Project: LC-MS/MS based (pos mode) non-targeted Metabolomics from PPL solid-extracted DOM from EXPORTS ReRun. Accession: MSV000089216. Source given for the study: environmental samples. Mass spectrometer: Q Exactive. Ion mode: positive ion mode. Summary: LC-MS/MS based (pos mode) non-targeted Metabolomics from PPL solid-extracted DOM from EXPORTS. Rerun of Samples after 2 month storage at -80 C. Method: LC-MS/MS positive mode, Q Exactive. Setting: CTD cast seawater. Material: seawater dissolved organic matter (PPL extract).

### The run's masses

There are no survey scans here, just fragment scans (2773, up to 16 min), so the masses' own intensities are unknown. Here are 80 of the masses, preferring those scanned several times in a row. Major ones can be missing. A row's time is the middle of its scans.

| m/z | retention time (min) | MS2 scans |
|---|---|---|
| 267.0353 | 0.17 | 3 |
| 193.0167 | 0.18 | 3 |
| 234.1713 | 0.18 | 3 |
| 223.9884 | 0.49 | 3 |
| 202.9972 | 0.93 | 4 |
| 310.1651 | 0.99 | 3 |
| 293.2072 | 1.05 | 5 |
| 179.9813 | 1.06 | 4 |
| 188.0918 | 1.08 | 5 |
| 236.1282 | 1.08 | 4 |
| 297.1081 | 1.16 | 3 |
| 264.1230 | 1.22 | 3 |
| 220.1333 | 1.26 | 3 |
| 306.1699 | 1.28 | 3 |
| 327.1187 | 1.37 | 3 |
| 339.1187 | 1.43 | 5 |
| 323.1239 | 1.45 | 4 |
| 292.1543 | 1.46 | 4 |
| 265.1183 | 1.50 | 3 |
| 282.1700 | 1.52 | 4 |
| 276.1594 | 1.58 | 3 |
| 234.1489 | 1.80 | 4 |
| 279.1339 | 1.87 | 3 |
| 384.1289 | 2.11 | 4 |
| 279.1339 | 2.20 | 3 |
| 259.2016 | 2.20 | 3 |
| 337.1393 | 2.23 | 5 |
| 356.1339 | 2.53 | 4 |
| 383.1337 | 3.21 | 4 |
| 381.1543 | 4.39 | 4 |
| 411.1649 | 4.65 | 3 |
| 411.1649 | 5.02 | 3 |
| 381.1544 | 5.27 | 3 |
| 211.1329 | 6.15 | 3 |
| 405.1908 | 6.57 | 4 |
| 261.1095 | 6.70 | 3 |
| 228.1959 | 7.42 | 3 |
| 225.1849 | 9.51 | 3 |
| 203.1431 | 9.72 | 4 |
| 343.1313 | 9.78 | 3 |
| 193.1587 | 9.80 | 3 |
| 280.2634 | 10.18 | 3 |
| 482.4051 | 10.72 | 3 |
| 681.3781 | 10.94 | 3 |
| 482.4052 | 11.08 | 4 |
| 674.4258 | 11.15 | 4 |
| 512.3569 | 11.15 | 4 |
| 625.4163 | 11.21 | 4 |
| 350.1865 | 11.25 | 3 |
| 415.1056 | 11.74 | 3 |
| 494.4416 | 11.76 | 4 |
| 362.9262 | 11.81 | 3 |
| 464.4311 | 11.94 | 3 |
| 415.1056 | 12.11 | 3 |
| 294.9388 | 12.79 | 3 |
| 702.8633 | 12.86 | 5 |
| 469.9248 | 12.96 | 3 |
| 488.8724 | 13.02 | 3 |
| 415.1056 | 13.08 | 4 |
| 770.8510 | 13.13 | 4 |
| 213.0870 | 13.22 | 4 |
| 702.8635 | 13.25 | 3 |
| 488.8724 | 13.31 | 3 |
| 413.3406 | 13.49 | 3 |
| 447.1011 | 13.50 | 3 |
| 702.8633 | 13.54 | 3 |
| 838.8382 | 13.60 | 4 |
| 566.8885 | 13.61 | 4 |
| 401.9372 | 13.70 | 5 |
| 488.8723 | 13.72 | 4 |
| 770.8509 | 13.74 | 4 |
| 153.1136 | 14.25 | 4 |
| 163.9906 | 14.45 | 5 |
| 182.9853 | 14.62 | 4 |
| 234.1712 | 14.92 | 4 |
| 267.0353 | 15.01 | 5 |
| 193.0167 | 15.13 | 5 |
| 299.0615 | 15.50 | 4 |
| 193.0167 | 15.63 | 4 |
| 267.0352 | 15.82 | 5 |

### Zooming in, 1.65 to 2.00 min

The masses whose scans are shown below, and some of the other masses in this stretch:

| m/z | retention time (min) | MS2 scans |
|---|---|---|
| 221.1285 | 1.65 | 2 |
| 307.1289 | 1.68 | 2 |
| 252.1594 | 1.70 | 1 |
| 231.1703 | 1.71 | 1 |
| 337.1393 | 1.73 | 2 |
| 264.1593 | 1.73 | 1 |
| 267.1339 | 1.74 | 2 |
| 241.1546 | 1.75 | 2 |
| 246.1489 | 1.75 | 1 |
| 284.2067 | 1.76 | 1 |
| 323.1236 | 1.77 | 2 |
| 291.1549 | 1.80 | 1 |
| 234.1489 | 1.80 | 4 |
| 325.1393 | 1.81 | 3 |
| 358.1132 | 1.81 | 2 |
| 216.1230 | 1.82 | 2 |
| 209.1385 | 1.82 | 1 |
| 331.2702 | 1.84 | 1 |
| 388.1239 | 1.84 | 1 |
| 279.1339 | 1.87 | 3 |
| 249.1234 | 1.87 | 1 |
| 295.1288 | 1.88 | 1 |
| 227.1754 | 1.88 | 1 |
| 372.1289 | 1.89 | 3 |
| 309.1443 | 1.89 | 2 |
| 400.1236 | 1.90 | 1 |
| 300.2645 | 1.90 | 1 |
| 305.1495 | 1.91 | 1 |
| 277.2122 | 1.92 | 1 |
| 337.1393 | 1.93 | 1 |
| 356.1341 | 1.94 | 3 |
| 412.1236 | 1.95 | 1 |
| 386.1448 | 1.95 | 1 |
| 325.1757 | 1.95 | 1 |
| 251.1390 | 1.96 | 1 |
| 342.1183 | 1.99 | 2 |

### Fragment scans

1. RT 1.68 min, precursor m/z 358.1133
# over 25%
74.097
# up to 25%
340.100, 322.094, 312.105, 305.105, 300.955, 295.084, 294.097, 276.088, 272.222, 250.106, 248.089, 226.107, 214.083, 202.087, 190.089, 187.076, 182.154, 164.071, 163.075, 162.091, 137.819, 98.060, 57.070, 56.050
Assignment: Best ion formula, uncertain: C15H20NO9+. Confidence 0.82.
Peaks:
  m/z 322.094 C15H16NO7+ (loss of 2 H2O)
  m/z 276.088 C14H14NO5+
  m/z 226.107 C11H16NO4+ (loss of C4H4O5)
  m/z 202.087 C12H12NO2+ (loss of C3H8O7)
  m/z 187.076 C12H11O2+ (loss of C3H9NO7)
  m/z 164.071 C9H10NO2+ (loss of C6H10O7)
  m/z 163.075 C10H11O2+ (loss of C5H9NO7)
  m/z 162.091 C10H12NO+ (loss of C5H8O8)
  m/z 98.060 C5H8NO+
  m/z 74.097 C4H12N+
  m/z 57.070 C4H9+
  m/z 56.050 C3H6N+

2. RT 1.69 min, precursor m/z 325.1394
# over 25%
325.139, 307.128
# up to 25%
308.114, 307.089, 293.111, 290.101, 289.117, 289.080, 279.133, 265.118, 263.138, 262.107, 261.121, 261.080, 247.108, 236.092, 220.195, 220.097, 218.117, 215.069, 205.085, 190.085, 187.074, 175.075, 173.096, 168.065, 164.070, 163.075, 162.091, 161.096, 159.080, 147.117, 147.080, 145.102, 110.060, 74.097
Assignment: Best ion formula, uncertain: C15H21N2O6+. Confidence 0.58.
Peaks:
  m/z 325.139 C15H21N2O6+ (precursor)
  m/z 308.114 C15H18NO6+ (loss of NH3)
  m/z 262.107 C14H16NO4+ (loss of CH5NO2)
  m/z 247.108 C13H15N2O3+ (loss of C2H6O3)
  m/z 236.092 C12H14NO4+ (loss of C3H7NO2)
  m/z 220.097 C12H14NO3+ (loss of C3H7NO3)
  m/z 175.075 C11H11O2+ (loss of C4H10N2O4)
  m/z 168.065 C8H10NO3+ (loss of C7H11NO3)
  m/z 164.070 C9H10NO2+ (loss of C6H11NO4)
  m/z 163.075 C10H11O2+ (loss of C5H10N2O4)
  m/z 162.091 C10H12NO+ (loss of C5H9NO5)
  m/z 161.096 C11H13O+ (loss of C4H8N2O5)
  m/z 159.080 C11H11O+ (loss of C4H10N2O5)
  m/z 147.117 C11H15+ (loss of C4H6N2O6)
  m/z 147.080 C10H11O+ (loss of C5H10N2O5)
  m/z 145.102 C11H13+ (loss of C4H8N2O6)
  m/z 110.060 C6H8NO+
  m/z 74.097 C4H12N+

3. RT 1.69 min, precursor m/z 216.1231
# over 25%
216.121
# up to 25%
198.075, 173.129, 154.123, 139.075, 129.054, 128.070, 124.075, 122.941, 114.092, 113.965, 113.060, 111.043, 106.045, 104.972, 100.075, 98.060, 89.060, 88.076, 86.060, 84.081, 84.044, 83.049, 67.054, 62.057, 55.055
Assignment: Precursor loses C5H8O4 to 84.081. Small ions: 154.123 C9H16NO+, 128.070 C6H10NO2+, 114.092 C6H12NO+, 113.060 C6H9O2+, 98.060 C5H8NO+, 89.060 C4H9O2+, 88.076 C4H10NO+, 86.060 C4H8NO+, 84.081 C5H10N+, 84.044 C4H6NO+, 83.049 C5H7O+, 67.054 C5H7+, 55.055 C4H7+. Often a marker: 84.081 (lysine or pipecolate immonium), 84.044 (glutamate or glutamine fragment); isomers are possible. Formula: undetermined. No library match.

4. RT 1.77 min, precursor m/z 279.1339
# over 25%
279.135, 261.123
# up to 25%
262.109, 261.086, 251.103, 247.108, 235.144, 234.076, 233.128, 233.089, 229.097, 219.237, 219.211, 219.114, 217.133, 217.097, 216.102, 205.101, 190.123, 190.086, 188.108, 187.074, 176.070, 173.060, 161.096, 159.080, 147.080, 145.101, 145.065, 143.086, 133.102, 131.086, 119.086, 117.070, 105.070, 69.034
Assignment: Best ion formula, uncertain: C14H19N2O4+.

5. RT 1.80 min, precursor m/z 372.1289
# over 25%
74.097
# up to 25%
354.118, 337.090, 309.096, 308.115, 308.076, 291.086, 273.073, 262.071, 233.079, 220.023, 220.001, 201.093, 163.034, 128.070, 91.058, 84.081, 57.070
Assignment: Likely formula C16H21NO9 ([M+H]+, ion C16H22NO9+). This scan alone may not settle the call. Confidence 0.77.
Peaks:
  m/z 308.115 C15H18NO6+ (loss of CH2O2 + H2O)
  m/z 201.093 C13H13O2+ (loss of C3H9NO7)
  m/z 128.070 C6H10NO2+
  m/z 84.081 C5H10N+
  m/z 74.097 C4H12N+
  m/z 57.070 C4H9+

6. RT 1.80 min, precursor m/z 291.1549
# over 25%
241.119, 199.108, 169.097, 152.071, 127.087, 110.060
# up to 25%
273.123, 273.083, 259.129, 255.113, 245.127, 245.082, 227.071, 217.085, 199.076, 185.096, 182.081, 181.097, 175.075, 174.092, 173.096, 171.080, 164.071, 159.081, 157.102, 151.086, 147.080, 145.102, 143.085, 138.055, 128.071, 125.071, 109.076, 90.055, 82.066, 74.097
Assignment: Likely formula C12H22N2O6 ([M+H]+, ion C12H23N2O6+). Confidence 0.93.
Peaks:
  m/z 259.129 C11H19N2O5+ (loss of CH4O)
  m/z 241.119 C11H17N2O4+
  m/z 199.108 C9H15N2O3+ (loss of C3H8O3)
  m/z 182.081 C9H12NO3+
  m/z 181.097 C9H13N2O2+
  m/z 175.075 C11H11O2+
  m/z 174.092 C11H12NO+
  m/z 169.097 C8H13N2O2+ (loss of C4H10O4)
  m/z 164.071 C9H10NO2+
  m/z 159.081 C11H11O+
  m/z 152.071 C8H10NO2+
  m/z 151.086 C8H11N2O+
  m/z 147.080 C10H11O+
  m/z 145.102 C11H13+
  m/z 143.085 C11H11+
  m/z 138.055 C7H8NO2+
  m/z 128.071 C6H10NO2+ (loss of C6H13NO4)
  m/z 127.087 C6H11N2O+ (loss of C6H12O5)
  m/z 125.071 C6H9N2O+ (loss of C6H14O5)
  m/z 110.060 C6H8NO+ (loss of C6H15NO5)
  m/z 109.076 C6H9N2+ (loss of C6H14O6)
  m/z 90.055 C3H8NO2+
  m/z 82.066 C5H8N+
  m/z 74.097 C4H12N+

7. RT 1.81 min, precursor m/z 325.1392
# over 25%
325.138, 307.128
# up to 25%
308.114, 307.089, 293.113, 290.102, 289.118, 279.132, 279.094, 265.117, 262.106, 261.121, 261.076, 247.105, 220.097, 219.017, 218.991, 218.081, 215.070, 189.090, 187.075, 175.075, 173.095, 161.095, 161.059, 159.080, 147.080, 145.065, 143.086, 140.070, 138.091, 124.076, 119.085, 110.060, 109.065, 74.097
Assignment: The ion is C15H21N2O6+.

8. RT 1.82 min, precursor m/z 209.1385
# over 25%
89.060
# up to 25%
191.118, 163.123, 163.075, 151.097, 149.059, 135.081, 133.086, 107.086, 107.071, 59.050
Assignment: Likely formula C9H20O5 ([M+H]+, ion C9H21O5+). Confidence 0.97. Likely class: Organooxygen compounds.
Possible structures for C9H20O5 [M+H]+ (probability):
  2-[2-[2-(2-hydroxyethoxy)ethoxy]ethoxy]propan-1-ol, CC(CO)OCCOCCOCCO (in silico): 0.05
  1-[2-[2-(2-hydroxyethoxy)ethoxy]ethoxy]propan-1-ol, CCC(O)OCCOCCOCCO: 0.05
  3-[2-[2-(2-hydroxyethoxy)ethoxy]ethoxy]propan-1-ol, OCCCOCCOCCOCCO (in silico): 0.03
  none of these: 0.87
Peaks:
  m/z 151.097 C6H15O4+ (loss of C3H6O)
  m/z 133.086 C6H13O3+ (loss of C3H8O2)
  m/z 107.086 C8H11+
  m/z 107.071 C4H11O3+ (loss of C5H10O2)
  m/z 89.060 C4H9O2+ (loss of C5H12O3)
  m/z 59.050 C3H7O+ (loss of C6H14O4)

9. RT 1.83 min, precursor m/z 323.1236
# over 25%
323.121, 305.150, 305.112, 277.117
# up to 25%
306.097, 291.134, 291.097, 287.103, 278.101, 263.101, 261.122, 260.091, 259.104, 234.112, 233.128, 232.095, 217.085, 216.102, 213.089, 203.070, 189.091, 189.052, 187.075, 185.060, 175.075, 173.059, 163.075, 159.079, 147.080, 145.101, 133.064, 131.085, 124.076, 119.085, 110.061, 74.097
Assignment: Precursor loses NH3 to 306.097, CH4O to 291.097, 2 H2O to 287.103. Small ions: 145.101 C11H13+, 124.076 C7H10NO+, 110.061 C6H8NO+, 74.097 C4H12N+. Formula: undetermined. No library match.

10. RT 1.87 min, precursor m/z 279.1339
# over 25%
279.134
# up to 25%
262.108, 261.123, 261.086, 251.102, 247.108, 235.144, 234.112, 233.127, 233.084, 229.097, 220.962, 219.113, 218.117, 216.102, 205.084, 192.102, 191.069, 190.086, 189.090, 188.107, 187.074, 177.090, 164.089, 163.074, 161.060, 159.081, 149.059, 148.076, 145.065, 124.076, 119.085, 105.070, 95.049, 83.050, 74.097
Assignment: Best ion formula, uncertain: C14H19N2O4+. This scan alone may not settle the call.

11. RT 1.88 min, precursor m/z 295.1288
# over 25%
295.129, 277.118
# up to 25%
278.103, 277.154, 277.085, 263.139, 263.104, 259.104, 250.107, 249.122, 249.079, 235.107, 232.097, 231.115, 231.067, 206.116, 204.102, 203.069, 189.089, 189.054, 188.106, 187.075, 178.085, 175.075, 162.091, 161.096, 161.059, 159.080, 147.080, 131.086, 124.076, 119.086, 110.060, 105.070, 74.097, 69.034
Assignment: Likely formula C14H18N2O5 ([M+H]+, ion C14H19N2O5+).

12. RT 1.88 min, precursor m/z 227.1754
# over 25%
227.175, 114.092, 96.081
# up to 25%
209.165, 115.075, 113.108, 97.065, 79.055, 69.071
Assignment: The ion is C12H23N2O2+. Confidence 0.99.
Peaks:
  m/z 227.175 C12H23N2O2+ (precursor)
  m/z 209.165 C12H21N2O+ (loss of H2O)
  m/z 115.075 C6H11O2+ (loss of C6H12N2)
  m/z 114.092 C6H12NO+ (loss of C6H11NO)
  m/z 113.108 C6H13N2+ (loss of C6H10O2)
  m/z 97.065 C6H9O+ (loss of C6H14N2O)
  m/z 96.081 C6H10N+ (loss of C6H13NO2)
  m/z 79.055 C6H7+ (loss of C6H16N2O2)
  m/z 69.071 C5H9+ (loss of C7H14N2O2)

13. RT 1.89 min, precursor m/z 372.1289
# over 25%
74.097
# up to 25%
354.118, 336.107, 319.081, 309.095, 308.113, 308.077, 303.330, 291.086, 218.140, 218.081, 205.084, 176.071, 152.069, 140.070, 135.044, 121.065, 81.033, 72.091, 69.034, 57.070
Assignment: Best ion formula, uncertain: C16H22NO9+. Confidence 0.64.
Peaks:
  m/z 308.113 C15H18NO6+ (loss of CH2O2 + H2O)
  m/z 308.077 C14H14NO7+
  m/z 218.081 C12H12NO3+ (loss of C4H10O6)
  m/z 176.071 C10H10NO2+ (loss of C6H12O7)
  m/z 140.070 C7H10NO2+
  m/z 135.044 C8H7O2+
  m/z 121.065 C8H9O+
  m/z 81.033 C5H5O+
  m/z 74.097 C4H12N+
  m/z 69.034 C4H5O+
  m/z 57.070 C4H9+

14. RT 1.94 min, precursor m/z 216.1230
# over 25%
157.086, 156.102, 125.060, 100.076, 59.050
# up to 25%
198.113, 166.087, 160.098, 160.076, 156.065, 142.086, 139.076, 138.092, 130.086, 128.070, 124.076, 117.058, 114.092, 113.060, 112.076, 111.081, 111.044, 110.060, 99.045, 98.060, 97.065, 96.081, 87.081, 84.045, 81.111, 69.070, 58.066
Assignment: Likely formula C10H17NO4 ([M+H]+, ion C10H18NO4+). Confidence 0.84.
Peaks:
  m/z 198.113 C10H16NO3+ (loss of H2O)
  m/z 166.087 C9H12NO2+
  m/z 160.098 C7H14NO3+ (loss of C3H4O)
  m/z 157.086 C8H13O3+ (loss of C2H5NO)
  m/z 156.102 C8H14NO2+ (loss of C2H4O2)
  m/z 156.065 C7H10NO3+ (loss of C3H8O)
  m/z 142.086 C7H12NO2+ (loss of C3H6O2)
  m/z 139.076 C8H11O2+ (loss of C2H7NO2)
  m/z 138.092 C8H12NO+ (loss of C2H6O3)
  m/z 130.086 C6H12NO2+ (loss of C4H6O2)
  m/z 128.070 C6H10NO2+ (loss of C4H8O2)
  m/z 125.060 C7H9O2+ (loss of C3H9NO2)
  m/z 124.076 C7H10NO+ (loss of C3H8O3)
  m/z 114.092 C6H12NO+ (loss of C4H6O3)
  m/z 113.060 C6H9O2+ (loss of C4H9NO2)
  m/z 112.076 C6H10NO+ (loss of C4H8O3)
  m/z 111.081 C7H11O+ (loss of C3H7NO3)
  m/z 111.044 C6H7O2+ (loss of C4H11NO2)
  m/z 110.060 C6H8NO+ (loss of C4H10O3)
  m/z 100.076 C5H10NO+ (loss of C5H8O3)
  m/z 99.045 C5H7O2+ (loss of C5H11NO2)
  m/z 98.060 C5H8NO+ (loss of C5H10O3)
  m/z 97.065 C6H9O+ (loss of C4H9NO3)
  m/z 96.081 C6H10N+ (loss of C4H8O4)
  m/z 87.081 C5H11O+ (loss of C5H7NO3)
  m/z 84.045 C4H6NO+ (loss of C6H12O3)
  m/z 69.070 C5H9+ (loss of C5H9NO4)
  m/z 59.050 C3H7O+ (loss of C7H11NO3)
  m/z 58.066 C3H8N+ (loss of C7H10O4)

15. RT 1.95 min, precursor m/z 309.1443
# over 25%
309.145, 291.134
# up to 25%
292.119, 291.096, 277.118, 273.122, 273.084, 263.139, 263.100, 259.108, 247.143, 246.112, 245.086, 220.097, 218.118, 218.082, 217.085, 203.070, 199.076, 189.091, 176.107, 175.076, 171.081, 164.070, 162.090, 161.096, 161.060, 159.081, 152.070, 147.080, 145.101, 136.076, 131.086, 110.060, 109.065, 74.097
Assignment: Likely formula C15H20N2O5 ([M+H]+, ion C15H21N2O5+). Confidence 0.79.
Peaks:
  m/z 309.145 C15H21N2O5+ (precursor)
  m/z 292.119 C15H18NO5+ (loss of NH3)
  m/z 291.134 C15H19N2O4+ (loss of H2O)
  m/z 277.118 C14H17N2O4+ (loss of CH4O)
  m/z 259.108 C14H15N2O3+
  m/z 220.097 C12H14NO3+ (loss of C3H7NO2)
  m/z 218.118 C13H16NO2+ (loss of C2H5NO3)
  m/z 218.082 C12H12NO3+ (loss of C3H9NO2)
  m/z 199.076 C13H11O2+
  m/z 176.107 C11H14NO+ (loss of C4H7NO4)
  m/z 175.076 C11H11O2+ (loss of C4H10N2O3)
  m/z 171.081 C12H11O+ (loss of C3H10N2O4)
  m/z 164.070 C9H10NO2+ (loss of C6H11NO3)
  m/z 161.096 C11H13O+ (loss of C4H8N2O4)
  m/z 161.060 C10H9O2+ (loss of C5H12N2O3)
  m/z 159.081 C11H11O+ (loss of C4H10N2O4)
  m/z 152.070 C8H10NO2+ (loss of C7H11NO3)
  m/z 147.080 C10H11O+ (loss of C5H10N2O4)
  m/z 145.101 C11H13+ (loss of C4H8N2O5)
  m/z 136.076 C8H10NO+ (loss of C7H11NO4)
  m/z 131.086 C10H11+ (loss of C5H10N2O5)
  m/z 110.060 C6H8NO+ (loss of C9H13NO4)
  m/z 109.065 C7H9O+
  m/z 74.097 C4H12N+

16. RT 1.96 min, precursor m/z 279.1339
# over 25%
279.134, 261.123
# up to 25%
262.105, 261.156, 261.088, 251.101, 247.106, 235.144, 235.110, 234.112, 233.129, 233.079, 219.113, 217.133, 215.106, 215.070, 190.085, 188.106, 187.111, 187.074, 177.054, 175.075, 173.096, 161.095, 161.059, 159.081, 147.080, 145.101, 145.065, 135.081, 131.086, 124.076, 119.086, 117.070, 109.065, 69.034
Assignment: The ion is C14H19N2O4+. Confidence 0.95.
Peaks:
  m/z 279.134 C14H19N2O4+ (precursor)
  m/z 235.144 C13H19N2O2+ (loss of CO2)
  m/z 233.129 C13H17N2O2+ (loss of CH2O2)
  m/z 219.113 C12H15N2O2+ (loss of C2H4O2)
  m/z 217.133 C13H17N2O+ (loss of CH2O3)
  m/z 215.070 C13H11O3+
  m/z 173.096 C12H13O+ (loss of C2H6N2O3)
  m/z 161.059 C10H9O2+ (loss of C4H10N2O2)
  m/z 159.081 C11H11O+ (loss of C3H8N2O3)
  m/z 147.080 C10H11O+ (loss of C4H8N2O3)
  m/z 145.101 C11H13+ (loss of C3H6N2O4)
  m/z 145.065 C10H9O+ (loss of C4H10N2O3)
  m/z 135.081 C9H11O+ (loss of C5H8N2O3)
  m/z 131.086 C10H11+ (loss of C4H8N2O4)
  m/z 124.076 C7H10NO+ (loss of C7H9NO3)
  m/z 119.086 C9H11+ (loss of C5H8N2O4)
  m/z 117.070 C9H9+ (loss of C5H10N2O4)
  m/z 109.065 C7H9O+ (loss of C7H10N2O3)
  m/z 69.034 C4H5O+

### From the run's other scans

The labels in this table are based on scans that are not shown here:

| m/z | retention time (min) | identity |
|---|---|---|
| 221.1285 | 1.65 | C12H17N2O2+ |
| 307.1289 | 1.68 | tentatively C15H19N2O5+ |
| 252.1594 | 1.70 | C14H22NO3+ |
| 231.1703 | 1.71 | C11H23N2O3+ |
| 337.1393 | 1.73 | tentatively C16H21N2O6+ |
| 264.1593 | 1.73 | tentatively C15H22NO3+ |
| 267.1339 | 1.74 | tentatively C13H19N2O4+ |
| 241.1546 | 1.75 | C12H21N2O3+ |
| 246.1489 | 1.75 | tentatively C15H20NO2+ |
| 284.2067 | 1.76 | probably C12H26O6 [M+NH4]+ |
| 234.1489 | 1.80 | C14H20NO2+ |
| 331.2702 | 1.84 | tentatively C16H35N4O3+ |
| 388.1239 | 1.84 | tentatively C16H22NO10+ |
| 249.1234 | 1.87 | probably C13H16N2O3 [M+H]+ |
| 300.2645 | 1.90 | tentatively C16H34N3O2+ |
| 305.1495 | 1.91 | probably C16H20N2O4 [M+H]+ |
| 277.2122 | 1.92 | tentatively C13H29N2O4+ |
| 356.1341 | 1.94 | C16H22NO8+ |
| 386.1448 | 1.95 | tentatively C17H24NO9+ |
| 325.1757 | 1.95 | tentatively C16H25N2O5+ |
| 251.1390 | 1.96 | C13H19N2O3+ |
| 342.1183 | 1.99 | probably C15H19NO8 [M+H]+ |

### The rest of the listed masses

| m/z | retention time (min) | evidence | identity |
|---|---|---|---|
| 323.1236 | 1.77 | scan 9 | unassigned |
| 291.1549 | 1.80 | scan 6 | probably C12H22N2O6 [M+H]+ |
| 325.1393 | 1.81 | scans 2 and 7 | tentatively C15H21N2O6+ |
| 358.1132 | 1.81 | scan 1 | tentatively C15H20NO9+ |
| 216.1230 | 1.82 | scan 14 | probably C10H17NO4 [M+H]+ |
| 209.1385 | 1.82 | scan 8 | probably C9H20O5 [M+H]+ |
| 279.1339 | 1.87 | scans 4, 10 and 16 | tentatively C14H19N2O4+ |
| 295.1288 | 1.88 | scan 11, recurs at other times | probably C14H18N2O5 [M+H]+ (perhaps background, or a peak's tail) |
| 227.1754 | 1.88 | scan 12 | C12H23N2O2+ |
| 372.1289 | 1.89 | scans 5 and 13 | probably C16H21NO9 [M+H]+ |
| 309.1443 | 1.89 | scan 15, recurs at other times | probably C15H20N2O5 [M+H]+ (perhaps background, or a peak's tail) |
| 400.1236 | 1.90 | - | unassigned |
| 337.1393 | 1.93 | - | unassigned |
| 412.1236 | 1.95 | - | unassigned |